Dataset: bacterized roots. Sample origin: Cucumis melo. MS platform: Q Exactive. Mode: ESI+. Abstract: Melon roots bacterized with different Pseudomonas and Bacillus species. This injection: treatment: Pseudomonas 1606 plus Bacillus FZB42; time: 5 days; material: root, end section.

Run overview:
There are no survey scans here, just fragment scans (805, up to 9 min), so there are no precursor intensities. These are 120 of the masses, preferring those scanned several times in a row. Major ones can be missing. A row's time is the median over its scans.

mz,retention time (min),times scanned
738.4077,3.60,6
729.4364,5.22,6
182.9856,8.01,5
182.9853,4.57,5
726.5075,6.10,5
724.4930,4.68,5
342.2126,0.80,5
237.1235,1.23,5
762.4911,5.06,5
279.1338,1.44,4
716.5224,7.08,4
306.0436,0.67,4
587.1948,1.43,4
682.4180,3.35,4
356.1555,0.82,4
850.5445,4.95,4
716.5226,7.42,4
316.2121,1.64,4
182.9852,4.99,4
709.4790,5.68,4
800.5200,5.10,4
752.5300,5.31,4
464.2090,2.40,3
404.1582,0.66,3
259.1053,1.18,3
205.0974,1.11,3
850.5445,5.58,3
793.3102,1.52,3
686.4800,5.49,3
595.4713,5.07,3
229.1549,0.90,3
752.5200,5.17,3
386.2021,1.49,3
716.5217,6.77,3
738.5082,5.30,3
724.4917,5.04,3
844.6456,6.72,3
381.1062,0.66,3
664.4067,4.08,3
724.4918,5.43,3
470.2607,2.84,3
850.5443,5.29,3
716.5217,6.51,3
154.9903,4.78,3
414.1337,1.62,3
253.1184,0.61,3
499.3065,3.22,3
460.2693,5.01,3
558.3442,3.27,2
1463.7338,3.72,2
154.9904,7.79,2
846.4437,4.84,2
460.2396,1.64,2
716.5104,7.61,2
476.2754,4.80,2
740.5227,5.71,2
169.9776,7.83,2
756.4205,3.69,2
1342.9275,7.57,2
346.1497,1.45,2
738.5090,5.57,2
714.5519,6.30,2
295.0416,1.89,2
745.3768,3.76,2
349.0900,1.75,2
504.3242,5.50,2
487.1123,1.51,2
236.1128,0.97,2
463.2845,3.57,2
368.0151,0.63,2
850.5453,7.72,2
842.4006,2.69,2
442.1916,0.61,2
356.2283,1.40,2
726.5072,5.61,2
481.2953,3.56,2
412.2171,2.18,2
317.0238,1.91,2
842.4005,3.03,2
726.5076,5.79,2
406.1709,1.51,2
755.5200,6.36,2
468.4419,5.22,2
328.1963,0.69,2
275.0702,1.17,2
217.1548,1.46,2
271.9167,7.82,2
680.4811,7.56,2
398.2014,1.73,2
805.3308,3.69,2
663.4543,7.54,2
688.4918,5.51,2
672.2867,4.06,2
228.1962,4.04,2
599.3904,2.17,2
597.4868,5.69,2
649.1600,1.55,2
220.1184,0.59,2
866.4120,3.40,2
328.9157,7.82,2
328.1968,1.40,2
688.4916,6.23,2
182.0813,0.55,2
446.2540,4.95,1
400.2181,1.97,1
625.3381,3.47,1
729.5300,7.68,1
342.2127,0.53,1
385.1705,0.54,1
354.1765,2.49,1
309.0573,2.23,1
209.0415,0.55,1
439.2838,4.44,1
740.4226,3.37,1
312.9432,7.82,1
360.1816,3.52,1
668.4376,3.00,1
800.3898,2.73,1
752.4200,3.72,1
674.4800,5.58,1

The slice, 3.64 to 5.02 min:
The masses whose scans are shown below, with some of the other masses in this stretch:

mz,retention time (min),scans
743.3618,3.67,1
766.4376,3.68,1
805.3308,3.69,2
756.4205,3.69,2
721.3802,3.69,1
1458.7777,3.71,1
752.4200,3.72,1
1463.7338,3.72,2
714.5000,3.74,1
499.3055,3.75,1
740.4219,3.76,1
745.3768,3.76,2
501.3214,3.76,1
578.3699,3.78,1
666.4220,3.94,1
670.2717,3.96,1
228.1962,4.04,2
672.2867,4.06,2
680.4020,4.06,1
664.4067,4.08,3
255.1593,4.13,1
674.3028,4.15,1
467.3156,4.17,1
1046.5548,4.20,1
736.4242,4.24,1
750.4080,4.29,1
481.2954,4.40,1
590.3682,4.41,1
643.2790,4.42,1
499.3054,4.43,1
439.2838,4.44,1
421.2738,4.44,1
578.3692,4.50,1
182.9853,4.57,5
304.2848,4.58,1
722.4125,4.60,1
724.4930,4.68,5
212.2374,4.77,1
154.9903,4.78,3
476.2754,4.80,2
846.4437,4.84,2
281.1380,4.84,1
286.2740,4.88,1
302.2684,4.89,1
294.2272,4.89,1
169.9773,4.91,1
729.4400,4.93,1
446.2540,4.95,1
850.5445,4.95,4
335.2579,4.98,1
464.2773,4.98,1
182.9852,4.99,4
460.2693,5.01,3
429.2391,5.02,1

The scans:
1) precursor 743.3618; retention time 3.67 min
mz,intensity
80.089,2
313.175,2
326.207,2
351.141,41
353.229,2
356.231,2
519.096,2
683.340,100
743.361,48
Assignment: Losses from the precursor: C2H4O2 to 683.340. Peaks explained: 683.340 C36H52NaO11+, 351.141 C16H24NaO7+. [M+Na]+ of C38H56O13; a weak lead is Cucurbitacin B 2-O-beta-D-glucoside, CC(=O)OC(C)(C)C=CC(=O)C(C)(O)C1C(O)CC2(C)C3CC=C4C(CC(OC5OC(CO)C(O)C(O)C5O)C(=O)C4(C)C)C3(C)C(=O)CC12C or something close to it.

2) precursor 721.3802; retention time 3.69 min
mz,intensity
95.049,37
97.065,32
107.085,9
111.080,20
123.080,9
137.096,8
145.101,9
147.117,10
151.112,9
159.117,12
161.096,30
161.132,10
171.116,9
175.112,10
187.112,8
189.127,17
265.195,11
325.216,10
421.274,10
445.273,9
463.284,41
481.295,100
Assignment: Comes out with scan 1, and the two masses fit one molecule, C38H56O13, as [M+Na]+ there and [M+H]+ here. Peaks explained: 481.295 C30H41O5+, 463.284 C30H39O4+, 97.065 C6H9O+, 95.049 C6H7O+. C38H56O13, seen as [M+H]+. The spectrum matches Cucurbitacin B 2-O-beta-D-glucoside, CC(=O)OC(C)(C)C=CC(=O)C(C)(O)C1C(O)CC2(C)C3CC=C4C(CC(OC5OC(CO)C(O)C(O)C5O)C(=O)C4(C)C)C3(C)C(=O)CC12C (MSI level 2). Isomers are not excluded.

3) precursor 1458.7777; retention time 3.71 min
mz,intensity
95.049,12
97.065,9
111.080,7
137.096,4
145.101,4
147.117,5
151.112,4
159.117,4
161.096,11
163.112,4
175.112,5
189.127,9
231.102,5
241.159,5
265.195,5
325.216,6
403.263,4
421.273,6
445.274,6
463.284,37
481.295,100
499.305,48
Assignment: Appears at about the same time as scan 2, and the two masses fit one molecule, C38H56O13, as [M+H]+ there and [2M+NH4]+ here. [2M+NH4]+ of C38H56O13; a weak lead is Cucurbitacin B 2-O-beta-D-glucoside, CC(=O)OC(C)(C)C=CC(=O)C(C)(O)C1C(O)CC2(C)C3CC=C4C(CC(OC5OC(CO)C(O)C(O)C5O)C(=O)C4(C)C)C3(C)C(=O)CC12C or something close to it. Another ion of the same compound would help confirm this.

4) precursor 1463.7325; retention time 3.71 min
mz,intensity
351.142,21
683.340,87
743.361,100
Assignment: Appears at about the same time as scan 2, and the two masses fit one molecule, C38H56O13, as [M+H]+ there and [2M+Na]+ here. That would make the ion C76H112NaO26+.

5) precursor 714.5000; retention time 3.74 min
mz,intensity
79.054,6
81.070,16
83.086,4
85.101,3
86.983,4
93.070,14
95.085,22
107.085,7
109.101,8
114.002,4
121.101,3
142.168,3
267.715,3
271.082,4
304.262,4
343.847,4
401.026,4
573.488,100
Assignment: By mass alone: 109.101 C8H13+, 107.085 C8H11+, 95.085 C7H11+, 93.070 C7H9+, 81.070 C6H9+. Formula: undetermined. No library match.

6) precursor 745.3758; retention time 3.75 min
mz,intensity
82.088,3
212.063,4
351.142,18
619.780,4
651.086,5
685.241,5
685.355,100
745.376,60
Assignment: Losses from the precursor: C2H4O2 to 685.355. Assigned ions: 685.355 C36H54NaO11+, 351.142 C16H24NaO7+. Ion C38H58NaO13+, likely [M+Na]+ of C38H58O13; structure open.
Structure candidates for C38H58O13 [M+Na]+, most likely first: Arvenin II, CC(=O)OC(C)(C)CCC(=O)C(C)(O)C1C(O)CC2(C)C3CC=C4C(CC(OC5OC(CO)C(O)C(O)C5O)C(=O)C4(C)C)C3(C)C(=O)CC12C, p=0.15 | none of these, p=0.85

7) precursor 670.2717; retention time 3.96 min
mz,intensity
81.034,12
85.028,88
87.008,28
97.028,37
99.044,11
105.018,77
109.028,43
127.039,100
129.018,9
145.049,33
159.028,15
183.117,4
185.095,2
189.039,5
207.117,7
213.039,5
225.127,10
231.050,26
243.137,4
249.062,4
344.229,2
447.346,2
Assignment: Fragment formulas: 127.039 C6H7O3+, 105.018 C3H5O4+, 85.028 C4H5O2+. Ion formula probably C31H44NO15+.

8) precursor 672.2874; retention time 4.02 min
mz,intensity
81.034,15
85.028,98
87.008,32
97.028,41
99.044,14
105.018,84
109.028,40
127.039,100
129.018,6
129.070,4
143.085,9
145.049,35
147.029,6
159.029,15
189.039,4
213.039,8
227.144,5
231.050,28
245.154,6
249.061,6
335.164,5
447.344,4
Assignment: Peaks explained: 127.039 C6H7O3+, 105.018 C3H5O4+, 85.028 C4H5O2+. Ion C31H46NO15+, likely [M+NH4]+ of C31H42O15; structure open.

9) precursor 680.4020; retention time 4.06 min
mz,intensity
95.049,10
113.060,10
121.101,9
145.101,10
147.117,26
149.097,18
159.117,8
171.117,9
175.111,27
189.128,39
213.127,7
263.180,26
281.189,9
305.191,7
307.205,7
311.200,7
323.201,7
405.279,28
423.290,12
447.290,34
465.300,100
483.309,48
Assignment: Assigned product ions: 189.128 C13H17O+, 175.111 C12H15O+, 147.117 C11H15+. Ion C36H58NO11+, likely [M+NH4]+ of C36H54O11; structure open.

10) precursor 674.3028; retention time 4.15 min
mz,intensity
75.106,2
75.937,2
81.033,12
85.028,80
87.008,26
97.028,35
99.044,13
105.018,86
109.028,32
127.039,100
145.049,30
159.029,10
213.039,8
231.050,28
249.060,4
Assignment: Assigned product ions: 145.049 C6H9O4+, 127.039 C6H7O3+, 109.028 C6H5O2+, 105.018 C3H5O4+, 97.028 C5H5O2+, 85.028 C4H5O2+. Ion formula probably C31H48NO15+.

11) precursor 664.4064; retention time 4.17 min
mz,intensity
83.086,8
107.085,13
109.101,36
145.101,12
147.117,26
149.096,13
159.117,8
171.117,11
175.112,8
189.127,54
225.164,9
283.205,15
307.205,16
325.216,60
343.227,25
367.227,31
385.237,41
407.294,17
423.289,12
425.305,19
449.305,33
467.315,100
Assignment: Peaks explained: 467.315 C30H43O4+, 385.237 C24H33O4+, 367.227 C24H31O3+, 325.216 C22H29O2+, 189.127 C13H17O+, 109.101 C8H13+. Ion C36H58NO10+, likely [M+NH4]+ of C36H54O10; structure open.
Structure candidates for C36H54O10 [M+NH4]+, most likely first: CC(C)=CC1CC(C)(O)C2C(CC3(C)C4CC=C5C(CC(OC6OC(CO)C(O)C(O)C6O)C(=O)C5(C)C)C4(C)C(=O)CC23C)O1 (in silico), p=0.12 | none of these, p=0.88

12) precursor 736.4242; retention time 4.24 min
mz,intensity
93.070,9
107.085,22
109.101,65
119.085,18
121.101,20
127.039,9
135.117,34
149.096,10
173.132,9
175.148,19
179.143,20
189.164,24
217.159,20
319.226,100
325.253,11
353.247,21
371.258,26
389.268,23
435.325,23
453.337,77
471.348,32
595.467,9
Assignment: Fragment formulas: 453.337 C30H45O3+, 319.226 C20H31O3+, 135.117 C10H15+, 109.101 C8H13+. Ion C39H62NO12+, likely [M+NH4]+ of C39H58O12; structure open.

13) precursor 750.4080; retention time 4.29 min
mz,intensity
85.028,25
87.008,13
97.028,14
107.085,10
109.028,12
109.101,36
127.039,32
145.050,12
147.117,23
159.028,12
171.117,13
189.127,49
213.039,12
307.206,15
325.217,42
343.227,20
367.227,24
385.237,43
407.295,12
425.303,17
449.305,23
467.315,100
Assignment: Fragments: 467.315 C30H43O4+, 385.237 C24H33O4+, 189.127 C13H17O+. Ion C39H60NO13+, likely [M+NH4]+ of C39H56O13; structure open.
Structure candidates for C39H56O13 [M+NH4]+, most likely first: CC(C)=CC1CC(C)(O)C2C(CC3(C)C4CC=C5C(CC(OC6OC(COC(=O)CC(=O)O)C(O)C(O)C6O)C(=O)C5(C)C)C4(C)C(=O)CC23C)O1 (in silico), p=0.17 | none of these, p=0.83

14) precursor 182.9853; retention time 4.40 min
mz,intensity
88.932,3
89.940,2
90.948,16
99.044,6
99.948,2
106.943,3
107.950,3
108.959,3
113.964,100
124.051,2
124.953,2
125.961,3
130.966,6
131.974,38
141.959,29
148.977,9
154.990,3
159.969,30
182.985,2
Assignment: Reads as inorganic or metal-containing ion.

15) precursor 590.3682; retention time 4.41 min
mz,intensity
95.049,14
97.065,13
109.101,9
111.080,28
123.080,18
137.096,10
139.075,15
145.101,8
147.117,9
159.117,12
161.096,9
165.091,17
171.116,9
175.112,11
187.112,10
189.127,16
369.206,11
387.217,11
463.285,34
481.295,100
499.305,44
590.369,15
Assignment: Losses from the precursor: C3H9NO2 to 499.305. [M+NH4]+ of C33H48O8; best candidate, uncertain: CCC(=O)OC(C)(C)C=CC(=O)C(C)(O)C1C(O)CC2(C)C3CC=C4C(CC(O)C(=O)C4(C)C)C3(C)C(=O)CC12C.
Structure candidates for C33H48O8 [M+NH4]+, most likely first: CCC(=O)OC(C)(C)C=CC(=O)C(C)(O)C1C(O)CC2(C)C3CC=C4C(CC(O)C(=O)C4(C)C)C3(C)C(=O)CC12C, p=0.62 | none of these, p=0.38

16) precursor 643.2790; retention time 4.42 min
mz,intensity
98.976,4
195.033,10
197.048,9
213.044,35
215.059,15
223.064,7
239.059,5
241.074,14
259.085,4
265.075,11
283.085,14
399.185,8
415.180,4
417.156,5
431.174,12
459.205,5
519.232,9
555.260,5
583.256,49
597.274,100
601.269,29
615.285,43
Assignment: Losses from the precursor: C2H2O to 601.269, CH2O2 to 597.274, C2H4O2 to 583.256. Formula: undetermined. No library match.

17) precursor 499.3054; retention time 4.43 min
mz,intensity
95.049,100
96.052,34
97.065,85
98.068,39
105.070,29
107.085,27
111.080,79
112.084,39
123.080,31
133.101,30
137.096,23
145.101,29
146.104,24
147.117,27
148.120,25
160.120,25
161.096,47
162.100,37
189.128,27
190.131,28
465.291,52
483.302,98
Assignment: Assigned product ions: 97.065 C6H9O+, 95.049 C6H7O+. Ion C30H43O6+, likely [M+H]+ of C30H42O6; structure open. Class: Steroids and steroid derivatives.
Structure candidates for C30H42O6 [M+H]+, most likely first: C=C(C)C=CC(=O)C(C)(O)C1C(O)CC2(C)C3CC=C4C(CC(O)C(=O)C4(C)C)C3(C)C(=O)CC12C, p=0.14 | none of these, p=0.86

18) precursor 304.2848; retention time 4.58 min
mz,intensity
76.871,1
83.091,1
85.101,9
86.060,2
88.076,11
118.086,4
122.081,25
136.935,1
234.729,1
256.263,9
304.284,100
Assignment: Peaks explained: 256.263 C16H34NO+, 122.081 C4H12NO3+, 118.086 C5H12NO2+, 88.076 C4H10NO+, 86.060 C4H8NO+, 85.101 C6H13+. [M+H]+ of C17H37NO3; a weak lead is N,N-bis(2-hydroxyethyl)tridecan-1-amine oxide, CCCCCCCCCCCCC[N+]([O-])(CCO)CCO or something close to it.

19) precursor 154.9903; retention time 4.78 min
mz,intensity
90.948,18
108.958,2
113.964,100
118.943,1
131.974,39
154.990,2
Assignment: Reads as inorganic or metal-containing ion.

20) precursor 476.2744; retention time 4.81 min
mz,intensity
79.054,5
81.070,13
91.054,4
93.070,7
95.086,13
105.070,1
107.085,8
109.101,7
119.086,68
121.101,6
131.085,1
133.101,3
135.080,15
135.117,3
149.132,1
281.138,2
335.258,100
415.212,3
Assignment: By mass alone: 135.080 C9H11O+, 119.086 C9H11+, 107.085 C8H11+, 95.086 C7H11+, 81.070 C6H9+. Tentative formulas, best first: C21H44NNaO7P+, score 0.23. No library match.

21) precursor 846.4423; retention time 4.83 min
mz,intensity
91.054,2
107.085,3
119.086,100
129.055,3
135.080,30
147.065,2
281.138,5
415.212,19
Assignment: By mass alone: 135.080 C9H11O+, 119.086 C9H11+. Formula: undetermined. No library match.

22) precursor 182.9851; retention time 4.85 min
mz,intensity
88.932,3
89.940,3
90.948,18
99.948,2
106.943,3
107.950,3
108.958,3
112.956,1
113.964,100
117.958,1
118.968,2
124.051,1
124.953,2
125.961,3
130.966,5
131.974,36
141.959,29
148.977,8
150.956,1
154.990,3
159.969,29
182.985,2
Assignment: Reads as inorganic or metal-containing ion.

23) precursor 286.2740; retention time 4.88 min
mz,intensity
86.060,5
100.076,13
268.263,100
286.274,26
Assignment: Losses from the precursor: H2O to 268.263. Assigned ions: 268.263 C17H34NO+, 100.076 C5H10NO+, 86.060 C4H8NO+. Ion C17H36NO2+, likely [M+H]+ of C17H35NO2; structure open.

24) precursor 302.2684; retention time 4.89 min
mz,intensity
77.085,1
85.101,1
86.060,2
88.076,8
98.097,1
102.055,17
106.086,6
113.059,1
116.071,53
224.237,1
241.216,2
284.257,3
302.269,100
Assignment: Fragments: 116.071 C5H10NO2+, 106.086 C4H12NO2+, 102.055 C4H8NO2+, 88.076 C4H10NO+. Ion C17H36NO3+, likely [M+H]+ of C17H35NO3; structure open.
Structure candidates for C17H35NO3 [M+H]+, most likely first: CCCCCCCCCCCCCNC(C(=O)O)C(C)O, p=0.16 | N,N-bis(2-hydroxyethyl)tridecanamide, CCCCCCCCCCCCC(=O)N(CCO)CCO, p=0.06 | none of these, p=0.78

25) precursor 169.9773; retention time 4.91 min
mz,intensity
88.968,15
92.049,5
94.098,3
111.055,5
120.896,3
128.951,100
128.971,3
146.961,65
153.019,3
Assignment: Reads as inorganic or metal-containing ion.

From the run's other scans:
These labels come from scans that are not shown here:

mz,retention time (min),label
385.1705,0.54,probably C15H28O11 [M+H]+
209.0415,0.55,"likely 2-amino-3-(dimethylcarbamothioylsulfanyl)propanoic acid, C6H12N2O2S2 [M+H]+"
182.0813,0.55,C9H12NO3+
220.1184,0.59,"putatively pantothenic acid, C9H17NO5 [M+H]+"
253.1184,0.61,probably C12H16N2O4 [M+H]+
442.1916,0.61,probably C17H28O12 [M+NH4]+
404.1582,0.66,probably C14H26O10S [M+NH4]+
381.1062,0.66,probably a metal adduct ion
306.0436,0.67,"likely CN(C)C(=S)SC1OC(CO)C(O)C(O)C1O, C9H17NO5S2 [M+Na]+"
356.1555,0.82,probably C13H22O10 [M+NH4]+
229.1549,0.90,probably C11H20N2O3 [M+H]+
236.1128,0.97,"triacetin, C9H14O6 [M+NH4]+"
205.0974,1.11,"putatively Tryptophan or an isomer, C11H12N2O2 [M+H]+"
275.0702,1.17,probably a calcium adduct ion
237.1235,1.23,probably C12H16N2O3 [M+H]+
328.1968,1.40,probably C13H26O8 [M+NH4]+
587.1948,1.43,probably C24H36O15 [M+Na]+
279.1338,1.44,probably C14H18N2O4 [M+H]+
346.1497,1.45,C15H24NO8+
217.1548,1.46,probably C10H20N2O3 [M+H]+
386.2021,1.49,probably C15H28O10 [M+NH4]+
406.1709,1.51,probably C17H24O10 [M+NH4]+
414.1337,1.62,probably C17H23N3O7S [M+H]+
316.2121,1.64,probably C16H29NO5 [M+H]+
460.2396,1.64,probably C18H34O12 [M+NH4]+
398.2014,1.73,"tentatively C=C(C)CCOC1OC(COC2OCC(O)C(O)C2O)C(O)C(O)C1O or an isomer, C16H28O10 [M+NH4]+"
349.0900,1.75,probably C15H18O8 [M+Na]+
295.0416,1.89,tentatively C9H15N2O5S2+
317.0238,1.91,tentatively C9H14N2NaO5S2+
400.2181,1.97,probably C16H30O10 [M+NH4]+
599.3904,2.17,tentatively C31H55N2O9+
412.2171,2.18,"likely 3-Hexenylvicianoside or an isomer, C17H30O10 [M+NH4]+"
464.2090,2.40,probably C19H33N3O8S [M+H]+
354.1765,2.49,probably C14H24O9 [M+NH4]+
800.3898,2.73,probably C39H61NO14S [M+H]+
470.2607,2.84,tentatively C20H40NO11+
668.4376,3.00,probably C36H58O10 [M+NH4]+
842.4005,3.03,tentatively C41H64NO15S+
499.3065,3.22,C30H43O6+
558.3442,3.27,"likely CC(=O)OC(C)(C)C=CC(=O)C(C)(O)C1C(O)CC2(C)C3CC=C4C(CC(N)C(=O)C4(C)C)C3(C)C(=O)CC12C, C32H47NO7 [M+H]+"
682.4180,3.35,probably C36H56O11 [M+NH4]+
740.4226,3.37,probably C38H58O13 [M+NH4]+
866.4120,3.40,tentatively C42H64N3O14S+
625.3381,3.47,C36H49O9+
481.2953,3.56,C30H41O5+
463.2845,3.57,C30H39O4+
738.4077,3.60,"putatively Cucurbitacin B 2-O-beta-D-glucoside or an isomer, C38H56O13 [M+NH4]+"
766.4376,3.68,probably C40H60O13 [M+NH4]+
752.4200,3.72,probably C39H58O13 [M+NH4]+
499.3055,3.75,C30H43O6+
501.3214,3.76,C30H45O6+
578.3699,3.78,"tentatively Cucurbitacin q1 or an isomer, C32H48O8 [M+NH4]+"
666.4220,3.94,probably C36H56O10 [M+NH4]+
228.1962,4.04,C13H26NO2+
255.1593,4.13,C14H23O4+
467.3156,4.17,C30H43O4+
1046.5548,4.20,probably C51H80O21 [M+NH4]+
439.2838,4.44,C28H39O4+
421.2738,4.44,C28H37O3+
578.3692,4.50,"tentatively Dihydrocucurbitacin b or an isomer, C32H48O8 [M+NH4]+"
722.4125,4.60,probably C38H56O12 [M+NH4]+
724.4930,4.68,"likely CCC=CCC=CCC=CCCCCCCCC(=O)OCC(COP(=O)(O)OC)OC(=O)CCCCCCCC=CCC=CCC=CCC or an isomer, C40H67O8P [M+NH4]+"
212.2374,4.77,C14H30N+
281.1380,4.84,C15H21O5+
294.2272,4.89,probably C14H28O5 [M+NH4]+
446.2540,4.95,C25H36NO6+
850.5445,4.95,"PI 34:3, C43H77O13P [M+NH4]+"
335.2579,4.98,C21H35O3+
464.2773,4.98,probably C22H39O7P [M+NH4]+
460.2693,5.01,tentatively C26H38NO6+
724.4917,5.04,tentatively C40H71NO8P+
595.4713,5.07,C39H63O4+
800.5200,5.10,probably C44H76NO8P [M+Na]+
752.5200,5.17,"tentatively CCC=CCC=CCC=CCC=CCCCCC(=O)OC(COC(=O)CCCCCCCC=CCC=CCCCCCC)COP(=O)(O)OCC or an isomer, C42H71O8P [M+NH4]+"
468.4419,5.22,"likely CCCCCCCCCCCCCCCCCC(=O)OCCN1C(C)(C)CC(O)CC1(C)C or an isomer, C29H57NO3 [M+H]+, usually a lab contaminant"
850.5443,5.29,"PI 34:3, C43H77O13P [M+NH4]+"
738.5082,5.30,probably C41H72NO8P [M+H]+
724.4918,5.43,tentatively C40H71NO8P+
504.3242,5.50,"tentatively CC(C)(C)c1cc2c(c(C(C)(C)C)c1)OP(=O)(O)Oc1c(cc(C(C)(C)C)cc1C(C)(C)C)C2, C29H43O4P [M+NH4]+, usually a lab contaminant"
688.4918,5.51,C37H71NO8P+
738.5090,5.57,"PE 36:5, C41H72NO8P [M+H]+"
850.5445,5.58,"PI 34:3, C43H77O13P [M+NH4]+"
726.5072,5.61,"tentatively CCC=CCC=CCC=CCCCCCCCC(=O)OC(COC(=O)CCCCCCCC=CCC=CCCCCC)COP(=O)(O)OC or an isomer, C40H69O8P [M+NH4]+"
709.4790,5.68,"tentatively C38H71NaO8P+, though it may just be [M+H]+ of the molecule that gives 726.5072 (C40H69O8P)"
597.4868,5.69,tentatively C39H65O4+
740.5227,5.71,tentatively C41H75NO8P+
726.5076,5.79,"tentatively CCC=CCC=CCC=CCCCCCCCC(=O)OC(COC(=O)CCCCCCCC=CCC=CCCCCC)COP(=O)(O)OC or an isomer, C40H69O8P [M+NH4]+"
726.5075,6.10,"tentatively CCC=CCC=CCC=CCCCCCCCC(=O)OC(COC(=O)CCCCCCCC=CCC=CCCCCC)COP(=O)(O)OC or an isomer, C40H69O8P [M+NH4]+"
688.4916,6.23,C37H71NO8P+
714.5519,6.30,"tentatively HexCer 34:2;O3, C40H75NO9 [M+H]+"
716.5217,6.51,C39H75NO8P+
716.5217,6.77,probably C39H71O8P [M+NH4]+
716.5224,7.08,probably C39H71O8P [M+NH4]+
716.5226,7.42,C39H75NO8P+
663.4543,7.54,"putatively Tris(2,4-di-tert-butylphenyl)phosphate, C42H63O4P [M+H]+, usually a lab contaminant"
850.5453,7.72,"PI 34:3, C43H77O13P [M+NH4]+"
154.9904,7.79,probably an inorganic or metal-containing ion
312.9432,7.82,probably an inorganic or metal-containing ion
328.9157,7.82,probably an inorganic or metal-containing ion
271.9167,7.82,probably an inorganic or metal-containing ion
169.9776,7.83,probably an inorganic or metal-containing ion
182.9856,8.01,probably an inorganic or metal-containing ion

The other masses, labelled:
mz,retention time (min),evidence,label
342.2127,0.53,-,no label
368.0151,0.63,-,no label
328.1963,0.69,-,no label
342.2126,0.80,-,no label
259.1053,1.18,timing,probably [M+Na]+ of the molecule that gives 237.1235 (C12H16N2O3)
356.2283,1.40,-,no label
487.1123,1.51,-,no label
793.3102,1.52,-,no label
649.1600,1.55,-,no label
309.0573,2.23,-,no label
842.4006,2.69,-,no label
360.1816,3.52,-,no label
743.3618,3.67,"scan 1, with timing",probably [M+Na]+ of the molecule that gives 721.3802 (putatively Cucurbitacin B 2-O-beta-D-glucoside or an isomer)
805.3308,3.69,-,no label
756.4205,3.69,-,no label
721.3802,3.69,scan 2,"putatively Cucurbitacin B 2-O-beta-D-glucoside or an isomer, C38H56O13 [M+H]+"
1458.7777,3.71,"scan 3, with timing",probably [2M+NH4]+ of the molecule that gives 721.3802 (putatively Cucurbitacin B 2-O-beta-D-glucoside or an isomer)
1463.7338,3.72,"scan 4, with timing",probably [2M+Na]+ of the molecule that gives 721.3802 (putatively Cucurbitacin B 2-O-beta-D-glucoside or an isomer)
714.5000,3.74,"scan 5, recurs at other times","no label (perhaps background, or a peak's tail)"
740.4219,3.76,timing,probably [M+NH4]+ of the molecule that gives 745.3768 (C38H58O13)
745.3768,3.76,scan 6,probably C38H58O13 [M+Na]+
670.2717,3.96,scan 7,tentatively C31H44NO15+
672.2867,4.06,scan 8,probably C31H42O15 [M+NH4]+
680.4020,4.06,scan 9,probably C36H54O11 [M+NH4]+
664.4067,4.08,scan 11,probably C36H54O10 [M+NH4]+
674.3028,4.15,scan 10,tentatively C31H48NO15+
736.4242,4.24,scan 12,probably C39H58O12 [M+NH4]+
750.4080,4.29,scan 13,probably C39H56O13 [M+NH4]+
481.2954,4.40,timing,probably [M+H-H2O]+ of the molecule that gives 499.3054 (C30H42O6)
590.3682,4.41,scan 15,"tentatively CCC(=O)OC(C)(C)C=CC(=O)C(C)(O)C1C(O)CC2(C)C3CC=C4C(CC(O)C(=O)C4(C)C)C3(C)C(=O)CC12C, C33H48O8 [M+NH4]+"
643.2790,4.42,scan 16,no label
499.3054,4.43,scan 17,probably C30H42O6 [M+H]+
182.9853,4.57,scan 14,probably an inorganic or metal-containing ion
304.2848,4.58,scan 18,"tentatively N,N-bis(2-hydroxyethyl)tridecan-1-amine oxide or an isomer, C17H37NO3 [M+H]+, usually a lab contaminant"
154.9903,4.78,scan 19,probably an inorganic or metal-containing ion
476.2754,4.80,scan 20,no label
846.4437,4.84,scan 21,no label
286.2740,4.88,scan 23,probably C17H35NO2 [M+H]+
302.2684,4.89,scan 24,probably C17H35NO3 [M+H]+
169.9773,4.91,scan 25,probably an inorganic or metal-containing ion
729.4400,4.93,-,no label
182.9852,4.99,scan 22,probably an inorganic or metal-containing ion
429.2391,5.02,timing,probably [M+H-H2O]+ of the molecule that gives 464.2773 (C22H39O7P)
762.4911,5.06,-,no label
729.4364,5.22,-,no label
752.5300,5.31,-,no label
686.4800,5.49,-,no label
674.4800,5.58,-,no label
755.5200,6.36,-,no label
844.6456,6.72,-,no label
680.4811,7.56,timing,"probably [M+NH4]+ of the molecule that gives 663.4543 (putatively Tris(2,4-di-tert-butylphenyl)phosphate), usually a lab contaminant"
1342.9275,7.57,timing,"probably [2M+NH4]+ of the molecule that gives 663.4543 (putatively Tris(2,4-di-tert-butylphenyl)phosphate), usually a lab contaminant"
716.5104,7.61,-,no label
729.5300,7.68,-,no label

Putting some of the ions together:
- At 1.23 min, 2 masses probably come from one molecule, C12H16N2O3: 237.1235 [M+H]+ and 259.1053 [M+Na]+.
- At 3.69 min, 4 masses probably come from one molecule, putatively Cucurbitacin B 2-O-beta-D-glucoside or an isomer (C38H56O13): 721.3802 [M+H]+, 743.3618 [M+Na]+, 1463.7338 [2M+Na]+ and 1458.7777 [2M+NH4]+.
- At 3.76 min, 2 masses probably come from one molecule, C38H58O13: 745.3768 [M+Na]+ and 740.4219 [M+NH4]+.
- At 4.43 min, 2 masses probably come from one molecule, C30H42O6: 499.3054 [M+H]+ and 481.2954 [M+H-H2O]+.
- At 4.98 min, 2 masses probably come from one molecule, C22H39O7P: 464.2773 [M+NH4]+ and 429.2391 [M+H-H2O]+.
- At 7.54 min, 3 masses probably come from one molecule, putatively Tris(2,4-di-tert-butylphenyl)phosphate (C42H63O4P), usually a lab contaminant: 663.4543 [M+H]+, 680.4811 [M+NH4]+ and 1342.9275 [2M+NH4]+.